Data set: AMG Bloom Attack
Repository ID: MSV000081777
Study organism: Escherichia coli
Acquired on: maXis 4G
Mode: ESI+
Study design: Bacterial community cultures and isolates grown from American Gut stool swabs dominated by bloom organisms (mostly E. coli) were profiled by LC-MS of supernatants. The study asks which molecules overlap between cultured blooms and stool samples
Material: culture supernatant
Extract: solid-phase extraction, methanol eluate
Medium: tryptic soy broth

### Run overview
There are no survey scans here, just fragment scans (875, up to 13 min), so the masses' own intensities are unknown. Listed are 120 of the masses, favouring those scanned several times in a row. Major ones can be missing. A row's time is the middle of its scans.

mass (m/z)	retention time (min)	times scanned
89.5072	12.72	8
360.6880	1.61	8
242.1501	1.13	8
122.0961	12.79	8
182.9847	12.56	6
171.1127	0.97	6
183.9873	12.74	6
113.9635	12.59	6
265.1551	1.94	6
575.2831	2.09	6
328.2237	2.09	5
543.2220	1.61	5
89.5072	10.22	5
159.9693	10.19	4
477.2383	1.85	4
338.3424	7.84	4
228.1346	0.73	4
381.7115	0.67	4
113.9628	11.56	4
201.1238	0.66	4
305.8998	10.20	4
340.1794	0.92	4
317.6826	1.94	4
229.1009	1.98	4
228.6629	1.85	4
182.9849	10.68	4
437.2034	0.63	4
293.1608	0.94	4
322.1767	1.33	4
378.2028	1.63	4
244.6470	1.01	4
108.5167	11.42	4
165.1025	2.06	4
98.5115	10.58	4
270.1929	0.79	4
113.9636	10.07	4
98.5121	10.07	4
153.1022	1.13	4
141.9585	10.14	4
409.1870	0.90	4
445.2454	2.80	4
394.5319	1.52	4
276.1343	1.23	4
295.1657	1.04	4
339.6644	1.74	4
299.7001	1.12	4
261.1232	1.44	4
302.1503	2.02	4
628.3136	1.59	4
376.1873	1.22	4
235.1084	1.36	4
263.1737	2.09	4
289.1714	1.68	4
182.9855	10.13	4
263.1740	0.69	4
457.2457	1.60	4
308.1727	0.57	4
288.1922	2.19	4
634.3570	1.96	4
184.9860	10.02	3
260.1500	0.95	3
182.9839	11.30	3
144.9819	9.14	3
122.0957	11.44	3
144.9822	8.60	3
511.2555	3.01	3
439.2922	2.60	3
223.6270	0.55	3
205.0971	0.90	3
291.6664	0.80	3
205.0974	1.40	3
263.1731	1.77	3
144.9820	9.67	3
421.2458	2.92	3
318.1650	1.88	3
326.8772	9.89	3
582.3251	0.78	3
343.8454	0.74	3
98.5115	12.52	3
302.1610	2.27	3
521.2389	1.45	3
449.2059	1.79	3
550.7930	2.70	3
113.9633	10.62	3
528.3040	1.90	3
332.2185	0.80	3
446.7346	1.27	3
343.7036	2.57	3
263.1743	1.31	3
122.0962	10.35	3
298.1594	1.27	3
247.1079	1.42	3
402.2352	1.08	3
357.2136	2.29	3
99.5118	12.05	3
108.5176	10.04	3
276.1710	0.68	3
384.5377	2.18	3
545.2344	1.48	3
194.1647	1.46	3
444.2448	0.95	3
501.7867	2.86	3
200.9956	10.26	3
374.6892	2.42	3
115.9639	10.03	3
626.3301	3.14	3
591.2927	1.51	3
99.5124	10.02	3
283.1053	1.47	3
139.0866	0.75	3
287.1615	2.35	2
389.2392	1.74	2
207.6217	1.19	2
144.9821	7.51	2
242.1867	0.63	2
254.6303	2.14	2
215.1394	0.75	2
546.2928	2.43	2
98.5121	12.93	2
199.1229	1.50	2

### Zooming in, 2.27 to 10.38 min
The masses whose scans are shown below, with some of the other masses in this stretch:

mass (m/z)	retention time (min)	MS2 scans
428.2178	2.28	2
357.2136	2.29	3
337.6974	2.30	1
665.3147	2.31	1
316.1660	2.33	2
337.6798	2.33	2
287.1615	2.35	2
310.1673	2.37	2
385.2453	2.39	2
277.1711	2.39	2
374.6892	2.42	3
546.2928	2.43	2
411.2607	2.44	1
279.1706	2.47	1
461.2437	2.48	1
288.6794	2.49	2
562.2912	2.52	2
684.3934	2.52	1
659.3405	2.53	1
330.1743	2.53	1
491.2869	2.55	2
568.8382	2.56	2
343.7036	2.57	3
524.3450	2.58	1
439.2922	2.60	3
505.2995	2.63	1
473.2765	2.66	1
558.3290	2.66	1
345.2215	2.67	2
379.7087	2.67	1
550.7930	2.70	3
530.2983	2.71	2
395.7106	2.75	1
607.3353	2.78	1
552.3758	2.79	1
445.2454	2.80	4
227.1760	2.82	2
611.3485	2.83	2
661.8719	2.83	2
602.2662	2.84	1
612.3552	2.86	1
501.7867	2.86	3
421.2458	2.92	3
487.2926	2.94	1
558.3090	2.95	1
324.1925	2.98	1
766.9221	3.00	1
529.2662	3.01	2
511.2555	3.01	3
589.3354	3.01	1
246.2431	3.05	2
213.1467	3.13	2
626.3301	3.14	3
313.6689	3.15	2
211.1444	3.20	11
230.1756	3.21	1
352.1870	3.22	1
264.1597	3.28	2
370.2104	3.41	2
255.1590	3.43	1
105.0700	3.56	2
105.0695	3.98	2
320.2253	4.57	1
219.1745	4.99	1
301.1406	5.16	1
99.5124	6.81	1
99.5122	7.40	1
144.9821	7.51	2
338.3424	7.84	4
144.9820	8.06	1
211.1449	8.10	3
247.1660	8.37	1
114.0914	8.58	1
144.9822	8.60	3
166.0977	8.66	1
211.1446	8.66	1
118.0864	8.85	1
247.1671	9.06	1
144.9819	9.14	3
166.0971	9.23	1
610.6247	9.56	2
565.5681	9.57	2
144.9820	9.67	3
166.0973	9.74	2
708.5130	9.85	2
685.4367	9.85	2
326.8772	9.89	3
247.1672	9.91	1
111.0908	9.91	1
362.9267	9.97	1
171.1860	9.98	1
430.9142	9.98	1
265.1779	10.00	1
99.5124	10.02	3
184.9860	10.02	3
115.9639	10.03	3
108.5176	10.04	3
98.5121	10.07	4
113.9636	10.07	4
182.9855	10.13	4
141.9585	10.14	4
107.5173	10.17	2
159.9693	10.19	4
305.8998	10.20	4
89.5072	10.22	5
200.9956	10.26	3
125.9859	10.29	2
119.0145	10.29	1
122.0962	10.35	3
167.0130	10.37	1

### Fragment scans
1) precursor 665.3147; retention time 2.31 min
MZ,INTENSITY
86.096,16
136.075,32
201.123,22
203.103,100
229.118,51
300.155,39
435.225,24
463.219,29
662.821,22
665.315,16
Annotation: Ion C30H45N6O11+, likely [M+H]+ of C30H44N6O11; structure open. (p = 0.94).
Peaks: 665.315 C30H45N6O11+ precursor; 300.155 C13H22N3O5+; 201.123 C9H17N2O3+; 136.075 C8H10NO+; 86.096 C5H12N+

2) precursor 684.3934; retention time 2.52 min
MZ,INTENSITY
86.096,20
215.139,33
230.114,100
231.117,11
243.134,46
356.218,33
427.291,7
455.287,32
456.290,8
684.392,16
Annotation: Ion C31H54N7O10+, likely [M+H]+ of C31H53N7O10; structure open. (p = 0.93). Class: Carboxylic acids and derivatives.
Peaks: 684.392 C31H54N7O10+ precursor; 215.139 C10H19N2O3+; 86.096 C5H12N+

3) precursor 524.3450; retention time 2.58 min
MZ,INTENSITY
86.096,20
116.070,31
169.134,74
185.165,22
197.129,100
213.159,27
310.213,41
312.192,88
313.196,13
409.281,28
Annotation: Ion C26H46N5O6+, likely [M+H]+ of C26H45N5O6; structure open. (p = 0.98). Class: Polypeptides.
Peaks: 409.281 C21H37N4O4+; 312.192 C15H26N3O4+; 310.213 C16H28N3O3+; 213.159 C11H21N2O2+; 197.129 C10H17N2O2+; 185.165 C10H21N2O+; 169.134 C9H17N2O+; 116.070 C5H10NO2+; 86.096 C5H12N+
Candidates for C26H45N5O6 [M+H]+, with the chance of each: CC(C)CC(NC(=O)C(N)C(C)C)C(=O)N1CCCC1C(=O)NC(C(=O)N1CCCC1C(=O)O)C(C)C 0.45; CCC(C)C(NC(=O)C(N)C(C)C)C(=O)N1CCCC1C(=O)NC(C(=O)N1CCCC1C(=O)O)C(C)C (in silico) 0.05; none of these 0.50

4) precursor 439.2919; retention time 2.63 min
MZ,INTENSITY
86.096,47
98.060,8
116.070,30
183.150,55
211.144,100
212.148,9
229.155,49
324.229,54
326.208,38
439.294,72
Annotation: Ion C22H39N4O5+, likely [M+H]+ of C22H38N4O5; structure open. (p = 0.97).
Peaks: 439.294 C22H39N4O5+ precursor; 324.229 C17H30N3O3+; 229.155 C11H21N2O3+; 211.144 C11H19N2O2+; 183.150 C10H19N2O+; 116.070 C5H10NO2+; 98.060 C5H8NO+; 86.096 C5H12N+
Candidates for C22H38N4O5 [M+H]+, with the chance of each: CC(C)CC(N)C(=O)N1CCCC1C(=O)NC(CC(C)C)C(=O)N1CCCC1C(=O)O (in silico) 0.07; CCC(C)C(N)C(=O)N1CCCC1C(=O)NC(CC(C)C)C(=O)N1CCCC1C(=O)O (in silico) 0.04; CCC(C)C(NC(=O)C1CCCN1C(=O)C(N)CC(C)C)C(=O)N1CCCC1C(=O)O (in silico) 0.03; none of these 0.86

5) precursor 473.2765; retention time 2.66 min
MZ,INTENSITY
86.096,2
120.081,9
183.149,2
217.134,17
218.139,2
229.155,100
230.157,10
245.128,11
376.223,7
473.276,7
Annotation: Ion C25H37N4O5+, likely [M+H]+ of C25H36N4O5; structure open. (p = 1.00). Class: Polypeptides.
Peaks: 473.276 C25H37N4O5+ precursor; 376.223 C20H30N3O4+; 245.128 C14H17N2O2+; 229.155 C11H21N2O3+; 217.134 C13H17N2O+; 120.081 C8H10N+
Candidates for C25H36N4O5 [M+H]+, with the chance of each: CCC(C)C(NC(=O)C1CCCN1C(=O)C(Cc1ccccc1)NC(=O)C1CCCN1)C(=O)O (in silico) 0.19; CC(C)CC(NC(=O)C1CCCN1C(=O)C(Cc1ccccc1)NC(=O)C1CCCN1)C(=O)O (in silico) 0.03; none of these 0.78

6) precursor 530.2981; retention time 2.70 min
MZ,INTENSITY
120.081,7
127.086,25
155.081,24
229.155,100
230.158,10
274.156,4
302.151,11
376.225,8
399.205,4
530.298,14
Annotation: Ion C27H40N5O6+, likely [M+H]+ of C27H39N5O6; structure open. (p = 0.99). Class: Polypeptides.
Peaks: 530.298 C27H40N5O6+ precursor; 302.151 C16H20N3O3+; 229.155 C11H21N2O3+; 155.081 C7H11N2O2+; 127.086 C6H11N2O+; 120.081 C8H10N+
Candidates for C27H39N5O6 [M+H]+, with the chance of each: CCC(C)C(NC(=O)C1CCCN1C(=O)C(Cc1ccccc1)NC(=O)C1CCCN1C(=O)CN)C(=O)O 0.49; CC(C)CC(NC(=O)C1CCCN1C(=O)C(Cc1ccccc1)NC(=O)C1CCCN1C(=O)CN)C(=O)O 0.21; none of these 0.30

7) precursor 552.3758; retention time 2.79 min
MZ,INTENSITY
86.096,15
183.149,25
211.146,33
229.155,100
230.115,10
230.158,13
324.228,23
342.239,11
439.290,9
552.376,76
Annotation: Ion C28H50N5O6+, likely [M+H]+ of C28H49N5O6; structure open. (p = 0.96). Class: Carboxylic acids and derivatives.
Peaks: 552.376 C28H50N5O6+ precursor; 324.228 C17H30N3O3+; 229.155 C11H21N2O3+; 183.149 C10H19N2O+; 86.096 C5H12N+
Candidates for C28H49N5O6 [M+H]+, with the chance of each: CC(C)CC(N)C(=O)N1CCCC1C(=O)NC(CC(C)C)C(=O)N1CCCC1C(=O)NC(CC(C)C)C(=O)O 0.33; CCC(C)C(N)C(=O)N1CCCC1C(=O)NC(C(=O)N1CCCC1C(=O)NC(C(=O)O)C(C)CC)C(C)CC (in silico) 0.10; none of these 0.57

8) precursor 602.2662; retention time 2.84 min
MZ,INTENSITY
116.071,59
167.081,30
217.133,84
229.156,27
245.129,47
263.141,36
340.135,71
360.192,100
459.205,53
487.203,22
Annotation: Ion C29H40N5O7S+, likely [M+H]+ of C29H39N5O7S; structure open. (p = 0.97). Class: Polypeptides.
Peaks: 229.156 C11H21N2O3+; 217.133 C13H17N2O+; 167.081 C8H11N2O2+; 116.071 C5H10NO2+
Candidates for C29H39N5O7S [M+H]+, with the chance of each: CSCCC(NC(=O)C1CCC(=O)N1)C(=O)N1CCCC1C(=O)NC(Cc1ccccc1)C(=O)N1CCCC1C(=O)O (in silico) 0.21; none of these 0.79

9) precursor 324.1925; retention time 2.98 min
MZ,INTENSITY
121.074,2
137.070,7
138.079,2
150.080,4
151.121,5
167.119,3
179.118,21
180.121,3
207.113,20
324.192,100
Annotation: Ion C16H26N3O4+, likely [M+H]+ of C16H25N3O4; structure open. (p = 0.98).
Peaks: 324.192 C16H26N3O4+ precursor; 207.113 C11H15N2O2+; 179.118 C10H15N2O+; 151.121 C9H15N2+; 137.070 C7H9N2O+; 121.074 C7H9N2+

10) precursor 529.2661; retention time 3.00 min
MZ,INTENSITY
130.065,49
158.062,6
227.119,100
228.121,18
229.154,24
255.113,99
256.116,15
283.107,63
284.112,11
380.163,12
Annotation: The ion is C27H37N4O7+. This ion alone may not settle the call. (p = 0.93).
Peaks: 283.107 C16H15N2O3+; 255.113 C15H15N2O2+; 229.154 C11H21N2O3+; 227.119 C14H15N2O+; 130.065 C9H8N+

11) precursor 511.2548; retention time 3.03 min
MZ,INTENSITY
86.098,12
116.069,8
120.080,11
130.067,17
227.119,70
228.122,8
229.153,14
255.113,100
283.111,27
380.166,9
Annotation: Ion C27H35N4O6+, likely [M+H]+ of C27H34N4O6; structure open. (p = 0.91).
Peaks: 380.166 C26H22NO2+; 255.113 C15H15N2O2+; 229.153 C11H21N2O3+; 227.119 C14H15N2O+; 120.080 C8H10N+; 116.069 C5H10NO2+

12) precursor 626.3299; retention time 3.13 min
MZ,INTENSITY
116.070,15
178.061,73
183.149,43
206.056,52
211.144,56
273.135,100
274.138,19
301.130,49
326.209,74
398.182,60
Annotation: Ion C31H44N7O7+, likely [M+H]+ of C31H43N7O7; structure open. (p = 0.96). Class: Carboxylic acids and derivatives.
Peaks: 398.182 C20H24N5O4+; 211.144 C11H19N2O2+; 206.056 C9H8N3O3+; 183.149 C10H19N2O+; 178.061 C8H8N3O2+; 116.070 C5H10NO2+

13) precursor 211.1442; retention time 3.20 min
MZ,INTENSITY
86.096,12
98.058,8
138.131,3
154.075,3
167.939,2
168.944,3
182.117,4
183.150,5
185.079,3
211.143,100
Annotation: The ion is C11H19N2O2+. (p = 0.91). Class: Carboxylic acids and derivatives.
Peaks: 211.143 C11H19N2O2+ precursor; 183.150 C10H19N2O+; 182.117 C10H16NO2+; 98.058 C5H8NO+; 86.096 C5H12N+
Candidates for C11H18N2O2 [M+H]+, with the chance of each: Cyclo(proline-leucine), CC(C)CC1NC(=O)C2CCCN2C1=O 0.14; CCCCC1NC(=O)C2CCCN2C1=O 0.04; none of these 0.82

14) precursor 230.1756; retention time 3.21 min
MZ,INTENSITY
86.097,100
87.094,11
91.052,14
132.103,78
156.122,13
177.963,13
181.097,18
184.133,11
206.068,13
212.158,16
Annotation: Ion C12H24NO3+, likely [M+H]+ of C12H23NO3; structure open. (p = 0.94). Class: Carboxylic acids and derivatives.
Peaks: 184.133 C10H18NO2+; 132.103 C6H14NO2+; 91.052 C7H7+; 86.097 C5H12N+

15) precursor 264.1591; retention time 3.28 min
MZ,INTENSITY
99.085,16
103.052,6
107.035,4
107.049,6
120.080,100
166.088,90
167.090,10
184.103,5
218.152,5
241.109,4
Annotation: Level 2: Phe-C6:0 | C15H21NO3 | [M+H]+ | CCCCCC(=O)NC(Cc1ccccc1)C(=O)O.
Peaks: 218.152 C14H20NO+; 120.080 C8H10N+ phenylalanine immonium

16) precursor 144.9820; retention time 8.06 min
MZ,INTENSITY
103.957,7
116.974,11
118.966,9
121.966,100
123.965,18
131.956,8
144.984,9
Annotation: Reads as inorganic or metal-containing ion. (p = 0.80)

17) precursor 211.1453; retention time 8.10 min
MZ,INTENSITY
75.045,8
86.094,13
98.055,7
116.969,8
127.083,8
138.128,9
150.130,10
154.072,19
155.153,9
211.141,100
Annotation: [M+H]+ of C11H18N2O2; a weak lead is Cyclo(proline-leucine), CC(C)CC1NC(=O)C2CCCN2C1=O or something close to it.

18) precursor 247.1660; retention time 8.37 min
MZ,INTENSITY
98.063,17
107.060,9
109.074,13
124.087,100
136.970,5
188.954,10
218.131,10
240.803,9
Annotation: Best ion formula, uncertain: C12H19N6+. This scan alone may not settle the call. (p = 0.90).
Peaks: 124.087 C6H10N3+; 107.060 C6H7N2+

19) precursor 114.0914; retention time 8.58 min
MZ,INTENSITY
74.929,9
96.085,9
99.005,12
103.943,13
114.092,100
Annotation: The ion is C6H12NO+.

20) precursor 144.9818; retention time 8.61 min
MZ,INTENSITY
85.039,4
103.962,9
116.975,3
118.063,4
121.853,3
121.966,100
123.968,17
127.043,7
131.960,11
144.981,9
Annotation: Reads as inorganic or metal-containing ion. (p = 0.80)

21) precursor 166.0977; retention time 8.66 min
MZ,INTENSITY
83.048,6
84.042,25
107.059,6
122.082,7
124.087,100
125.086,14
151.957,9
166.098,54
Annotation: Ion C8H12N3O+, likely [M+H]+ of C8H11N3O; structure open. (p = 0.96). Class: Organonitrogen compounds.
Peaks: 166.098 C8H12N3O+ precursor; 124.087 C6H10N3+; 107.059 C6H7N2+; 83.048 C5H7O+
Candidates for C8H11N3O [M+H]+, with the chance of each: N-(2,5-dimethylpyrimidin-4-yl)acetamide, CC(=O)Nc1nc(C)ncc1C (in silico) 0.08; N-(2,6-dimethylpyrimidin-4-yl)acetamide, CC(=O)Nc1cc(C)nc(C)n1 (in silico) 0.06; N-(4,6-dimethylpyrimidin-2-yl)acetamide, CC(=O)Nc1nc(C)cc(C)n1 0.06; none of these 0.80

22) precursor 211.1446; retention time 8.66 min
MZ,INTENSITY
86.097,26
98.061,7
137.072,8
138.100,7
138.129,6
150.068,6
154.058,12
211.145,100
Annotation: Ion C11H19N2O2+, likely [M+H]+ of C11H18N2O2; structure open. (p = 0.73).
Peaks: 211.145 C11H19N2O2+ precursor; 138.129 C9H16N+; 137.072 C7H9N2O+; 98.061 C5H8NO+; 86.097 C5H12N+

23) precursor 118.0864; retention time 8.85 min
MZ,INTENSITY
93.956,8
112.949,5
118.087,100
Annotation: Best ion formula, uncertain: C5H12NO2+. This scan alone may not settle the call.

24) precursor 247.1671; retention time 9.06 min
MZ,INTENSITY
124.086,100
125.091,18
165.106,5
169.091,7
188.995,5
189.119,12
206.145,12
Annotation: The ion is C12H19N6+. This scan alone may not settle the call. (p = 0.97).
Peaks: 124.086 C6H10N3+

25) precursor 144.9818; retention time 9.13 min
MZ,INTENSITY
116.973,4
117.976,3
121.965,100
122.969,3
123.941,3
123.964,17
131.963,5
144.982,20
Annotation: Reads as inorganic or metal-containing ion. (p = 0.80)

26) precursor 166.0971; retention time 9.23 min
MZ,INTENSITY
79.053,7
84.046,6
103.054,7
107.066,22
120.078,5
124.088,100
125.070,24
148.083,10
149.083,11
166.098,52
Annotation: Ion C8H12N3O+, likely [M+H]+ of C8H11N3O; structure open.

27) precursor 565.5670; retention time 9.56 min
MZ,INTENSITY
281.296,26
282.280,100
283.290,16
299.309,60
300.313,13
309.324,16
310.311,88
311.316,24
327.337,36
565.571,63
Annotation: [M+H]+ of C36H72N2O2; probably N-[2-(hexadecanoylamino)ethyl]octadecanamide, CCCCCCCCCCCCCCCCCC(=O)NCCNC(=O)CCCCCCCCCCCCCCC or a near isomer. (p = 0.71).
Peaks: 565.571 C36H73N2O2+ precursor; 327.337 C20H43N2O+; 310.311 C20H40NO+; 309.324 C20H41N2+; 282.280 C18H36NO+; 281.296 C18H37N2+

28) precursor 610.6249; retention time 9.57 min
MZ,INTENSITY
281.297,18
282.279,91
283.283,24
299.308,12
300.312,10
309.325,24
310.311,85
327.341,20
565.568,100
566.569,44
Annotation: Best ion formula, uncertain: C38H80N3O2+. This ion alone may not settle the call. (p = 0.78).
Peaks: 565.568 C36H73N2O2+; 310.311 C20H40NO+; 309.325 C20H41N2+; 299.308 C18H39N2O+; 282.279 C18H36NO+; 281.297 C18H37N2+

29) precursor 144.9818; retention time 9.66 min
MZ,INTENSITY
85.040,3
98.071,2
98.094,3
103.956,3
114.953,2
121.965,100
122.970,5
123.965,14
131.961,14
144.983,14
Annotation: Reads as inorganic or metal-containing ion. (p = 0.80)

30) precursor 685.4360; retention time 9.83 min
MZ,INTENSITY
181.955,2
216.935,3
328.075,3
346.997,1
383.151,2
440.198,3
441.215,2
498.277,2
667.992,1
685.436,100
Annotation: Best ion formula, uncertain: C42H63NaO4P+. This ion alone may not settle the call.

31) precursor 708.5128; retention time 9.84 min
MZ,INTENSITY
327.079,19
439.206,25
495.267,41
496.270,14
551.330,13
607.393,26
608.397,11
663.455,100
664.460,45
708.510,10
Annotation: Precursor loses C2H7N to 663.455. Formula candidates: C37H75NO9P+ 0.14.

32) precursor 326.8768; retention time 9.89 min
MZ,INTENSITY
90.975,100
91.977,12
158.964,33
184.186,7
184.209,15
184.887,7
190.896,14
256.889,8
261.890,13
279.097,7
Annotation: Likely salt cluster ion: C2H6O6Cl2Na4K+. (p = 0.97)

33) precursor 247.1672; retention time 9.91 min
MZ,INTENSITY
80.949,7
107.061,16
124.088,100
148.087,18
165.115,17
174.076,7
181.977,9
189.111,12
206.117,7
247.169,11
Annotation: Best ion formula, uncertain: C12H19N6+. (p = 0.74).
Peaks: 247.169 C12H19N6+ precursor; 189.111 C10H13N4+; 174.076 C8H8N5+; 148.087 C8H10N3+; 124.088 C6H10N3+; 107.061 C6H7N2+

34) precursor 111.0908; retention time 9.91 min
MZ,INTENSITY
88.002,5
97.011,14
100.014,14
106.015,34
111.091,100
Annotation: Best ion formula, uncertain: C6H11N2+. This scan alone may not settle the call.

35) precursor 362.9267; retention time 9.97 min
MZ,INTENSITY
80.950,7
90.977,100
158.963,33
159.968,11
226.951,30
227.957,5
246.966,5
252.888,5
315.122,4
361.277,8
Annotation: Reads as salt cluster ion. (p = 0.80)

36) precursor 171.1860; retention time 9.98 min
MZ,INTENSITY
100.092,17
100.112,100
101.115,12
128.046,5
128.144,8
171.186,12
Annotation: The ion is C10H23N2+. (p = 0.99).
Peaks: 171.186 C10H23N2+ precursor; 128.144 C8H18N+; 100.112 C6H14N+

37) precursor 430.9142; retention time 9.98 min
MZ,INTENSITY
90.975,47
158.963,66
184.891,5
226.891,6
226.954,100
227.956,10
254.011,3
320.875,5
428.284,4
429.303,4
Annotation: Reads as salt cluster ion. (p = 0.80)

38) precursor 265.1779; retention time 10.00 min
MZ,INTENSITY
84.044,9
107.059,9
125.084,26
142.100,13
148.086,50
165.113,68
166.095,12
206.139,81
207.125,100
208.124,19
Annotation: Best ion formula, uncertain: C12H21N6O+. This ion alone may not settle the call. (p = 0.56).
Peaks: 207.125 C10H15N4O+; 206.139 C10H16N5+; 165.113 C8H13N4+; 148.086 C8H10N3+; 107.059 C6H7N2+; 84.044 C4H6NO+

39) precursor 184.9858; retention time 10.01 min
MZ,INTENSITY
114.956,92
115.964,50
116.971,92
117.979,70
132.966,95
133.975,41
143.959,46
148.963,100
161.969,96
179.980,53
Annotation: Reads as inorganic or metal-containing ion. (p = 0.80)

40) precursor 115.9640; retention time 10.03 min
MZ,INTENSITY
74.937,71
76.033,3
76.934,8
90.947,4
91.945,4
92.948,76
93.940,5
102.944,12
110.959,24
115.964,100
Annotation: Reads as inorganic or metal-containing ion. (p = 0.80)

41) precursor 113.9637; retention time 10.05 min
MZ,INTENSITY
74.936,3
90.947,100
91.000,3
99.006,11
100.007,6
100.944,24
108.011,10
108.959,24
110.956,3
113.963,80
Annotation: Reads as inorganic or metal-containing ion. (p = 0.80)

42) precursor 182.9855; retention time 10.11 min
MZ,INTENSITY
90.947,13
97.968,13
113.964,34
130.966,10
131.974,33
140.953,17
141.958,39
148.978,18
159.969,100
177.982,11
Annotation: Reads as inorganic or metal-containing ion. This scan alone may not settle the call. (p = 0.78)

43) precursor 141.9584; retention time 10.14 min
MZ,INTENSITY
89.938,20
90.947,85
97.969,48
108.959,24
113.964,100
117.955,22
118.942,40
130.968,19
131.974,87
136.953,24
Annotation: Reads as inorganic or metal-containing ion. (p = 0.80)

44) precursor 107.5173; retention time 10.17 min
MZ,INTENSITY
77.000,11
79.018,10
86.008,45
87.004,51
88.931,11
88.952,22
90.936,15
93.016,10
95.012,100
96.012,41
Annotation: Not annotated.

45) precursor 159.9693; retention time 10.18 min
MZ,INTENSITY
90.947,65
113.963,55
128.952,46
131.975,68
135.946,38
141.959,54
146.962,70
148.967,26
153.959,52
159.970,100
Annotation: Reads as inorganic or metal-containing ion. This scan alone may not settle the call. (p = 0.78)

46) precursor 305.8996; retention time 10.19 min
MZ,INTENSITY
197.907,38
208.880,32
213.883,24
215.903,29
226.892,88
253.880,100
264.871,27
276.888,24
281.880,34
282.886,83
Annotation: Reads as inorganic or metal-containing ion. This scan alone may not settle the call. (p = 0.78)

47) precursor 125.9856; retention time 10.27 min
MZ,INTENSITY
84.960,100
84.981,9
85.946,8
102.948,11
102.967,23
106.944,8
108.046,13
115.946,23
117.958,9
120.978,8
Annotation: Reads as inorganic or metal-containing ion. (p = 0.80)

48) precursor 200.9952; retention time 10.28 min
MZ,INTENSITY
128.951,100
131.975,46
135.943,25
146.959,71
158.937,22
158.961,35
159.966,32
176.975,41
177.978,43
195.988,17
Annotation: Reads as inorganic or metal-containing ion. (p = 0.80)

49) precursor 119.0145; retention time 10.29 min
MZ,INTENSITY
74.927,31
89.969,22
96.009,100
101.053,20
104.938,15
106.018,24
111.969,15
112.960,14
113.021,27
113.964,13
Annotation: Reads as inorganic or metal-containing ion. This scan alone may not settle the call. (p = 0.74)

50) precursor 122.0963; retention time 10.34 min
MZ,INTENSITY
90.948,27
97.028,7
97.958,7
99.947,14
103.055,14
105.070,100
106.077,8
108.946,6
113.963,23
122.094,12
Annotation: The ion is C8H12N+. (p = 0.98). Class: Benzene and substituted derivatives.
Peaks: 105.070 C8H9+

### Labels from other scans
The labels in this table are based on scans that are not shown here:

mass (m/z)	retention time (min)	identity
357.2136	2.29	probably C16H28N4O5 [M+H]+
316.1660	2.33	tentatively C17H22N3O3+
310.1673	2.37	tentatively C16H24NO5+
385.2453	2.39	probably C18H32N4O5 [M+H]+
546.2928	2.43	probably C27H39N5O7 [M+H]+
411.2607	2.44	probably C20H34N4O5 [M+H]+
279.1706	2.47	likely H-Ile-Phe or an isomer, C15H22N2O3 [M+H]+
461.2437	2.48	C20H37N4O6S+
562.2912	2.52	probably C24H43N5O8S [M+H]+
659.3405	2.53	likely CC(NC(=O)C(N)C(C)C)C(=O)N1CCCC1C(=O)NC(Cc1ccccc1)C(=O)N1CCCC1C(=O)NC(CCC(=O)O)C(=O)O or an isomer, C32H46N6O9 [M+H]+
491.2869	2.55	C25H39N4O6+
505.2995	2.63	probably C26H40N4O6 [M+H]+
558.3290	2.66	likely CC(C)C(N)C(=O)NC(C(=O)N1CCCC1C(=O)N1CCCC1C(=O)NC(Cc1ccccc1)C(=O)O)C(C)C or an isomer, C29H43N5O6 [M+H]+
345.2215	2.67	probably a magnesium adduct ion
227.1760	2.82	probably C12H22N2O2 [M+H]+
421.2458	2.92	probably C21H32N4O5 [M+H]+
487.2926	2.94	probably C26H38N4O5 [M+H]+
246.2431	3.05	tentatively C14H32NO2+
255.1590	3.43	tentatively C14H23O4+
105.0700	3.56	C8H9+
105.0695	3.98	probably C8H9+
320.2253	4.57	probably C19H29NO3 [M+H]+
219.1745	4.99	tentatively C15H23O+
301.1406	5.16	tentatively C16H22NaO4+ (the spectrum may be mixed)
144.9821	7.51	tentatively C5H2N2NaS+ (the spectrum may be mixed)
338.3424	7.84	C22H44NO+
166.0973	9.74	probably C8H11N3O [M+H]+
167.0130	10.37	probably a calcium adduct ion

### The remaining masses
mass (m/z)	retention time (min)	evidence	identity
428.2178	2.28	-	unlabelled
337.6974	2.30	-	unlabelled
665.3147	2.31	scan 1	probably C30H44N6O11 [M+H]+
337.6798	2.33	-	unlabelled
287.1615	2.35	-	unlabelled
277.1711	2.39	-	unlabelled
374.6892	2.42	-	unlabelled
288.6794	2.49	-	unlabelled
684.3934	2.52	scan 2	probably C31H53N7O10 [M+H]+
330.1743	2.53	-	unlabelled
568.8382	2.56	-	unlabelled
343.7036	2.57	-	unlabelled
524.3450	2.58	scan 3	probably C26H45N5O6 [M+H]+
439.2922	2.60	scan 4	probably C22H38N4O5 [M+H]+
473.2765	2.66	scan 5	probably C25H36N4O5 [M+H]+
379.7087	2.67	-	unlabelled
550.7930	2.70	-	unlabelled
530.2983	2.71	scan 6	probably C27H39N5O6 [M+H]+
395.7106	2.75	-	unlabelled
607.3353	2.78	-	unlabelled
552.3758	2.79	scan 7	probably C28H49N5O6 [M+H]+
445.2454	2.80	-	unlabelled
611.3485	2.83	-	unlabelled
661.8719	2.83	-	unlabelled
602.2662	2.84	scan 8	probably C29H39N5O7S [M+H]+
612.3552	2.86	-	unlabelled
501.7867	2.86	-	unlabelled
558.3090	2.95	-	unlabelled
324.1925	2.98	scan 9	probably C16H25N3O4 [M+H]+
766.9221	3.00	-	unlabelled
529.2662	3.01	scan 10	probably C27H37N4O7+
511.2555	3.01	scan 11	probably C27H34N4O6 [M+H]+
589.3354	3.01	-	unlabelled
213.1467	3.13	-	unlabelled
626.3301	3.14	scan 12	probably C31H43N7O7 [M+H]+
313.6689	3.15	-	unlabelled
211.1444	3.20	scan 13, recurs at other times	C11H19N2O2+ (perhaps background, or a peak's tail)
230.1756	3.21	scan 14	probably C12H23NO3 [M+H]+
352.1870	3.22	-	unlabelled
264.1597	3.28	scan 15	putatively Phe-C6:0, C15H21NO3 [M+H]+
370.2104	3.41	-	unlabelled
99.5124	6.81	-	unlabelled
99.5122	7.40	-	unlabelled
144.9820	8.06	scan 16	probably an inorganic or metal-containing ion
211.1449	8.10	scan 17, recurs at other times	tentatively Cyclo(proline-leucine) or an isomer, C11H18N2O2 [M+H]+ (perhaps background, or a peak's tail)
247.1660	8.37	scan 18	tentatively C12H19N6+
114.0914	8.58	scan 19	probably C6H12NO+
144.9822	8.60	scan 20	probably an inorganic or metal-containing ion
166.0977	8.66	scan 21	probably C8H11N3O [M+H]+
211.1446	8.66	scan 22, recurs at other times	probably C11H18N2O2 [M+H]+ (perhaps background, or a peak's tail)
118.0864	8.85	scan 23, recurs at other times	tentatively C5H12NO2+ (perhaps background, or a peak's tail)
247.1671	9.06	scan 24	probably C12H19N6+
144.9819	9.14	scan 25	probably an inorganic or metal-containing ion
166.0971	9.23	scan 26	probably C8H11N3O [M+H]+
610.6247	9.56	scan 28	tentatively C38H80N3O2+
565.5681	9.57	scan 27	likely N-[2-(hexadecanoylamino)ethyl]octadecanamide or an isomer, C36H72N2O2 [M+H]+, usually a lab contaminant
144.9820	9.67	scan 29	probably an inorganic or metal-containing ion
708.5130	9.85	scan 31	unlabelled
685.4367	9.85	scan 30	tentatively C42H63NaO4P+
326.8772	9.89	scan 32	probably a salt cluster ion
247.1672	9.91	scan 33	tentatively C12H19N6+
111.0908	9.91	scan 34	tentatively C6H11N2+
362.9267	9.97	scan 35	probably a salt cluster ion
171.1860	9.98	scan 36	C10H23N2+
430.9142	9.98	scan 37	probably a salt cluster ion
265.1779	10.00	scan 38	tentatively C12H21N6O+
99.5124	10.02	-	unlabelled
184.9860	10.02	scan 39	probably an inorganic or metal-containing ion
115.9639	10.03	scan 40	probably an inorganic or metal-containing ion
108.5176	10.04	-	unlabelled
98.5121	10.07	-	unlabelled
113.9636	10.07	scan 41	probably an inorganic or metal-containing ion
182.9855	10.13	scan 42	probably an inorganic or metal-containing ion
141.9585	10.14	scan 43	probably an inorganic or metal-containing ion
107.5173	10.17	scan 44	unlabelled
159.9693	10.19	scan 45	probably an inorganic or metal-containing ion
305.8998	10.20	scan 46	probably an inorganic or metal-containing ion
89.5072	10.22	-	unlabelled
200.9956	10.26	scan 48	probably an inorganic or metal-containing ion
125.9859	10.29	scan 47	probably an inorganic or metal-containing ion
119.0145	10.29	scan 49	probably an inorganic or metal-containing ion
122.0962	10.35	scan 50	C8H12N+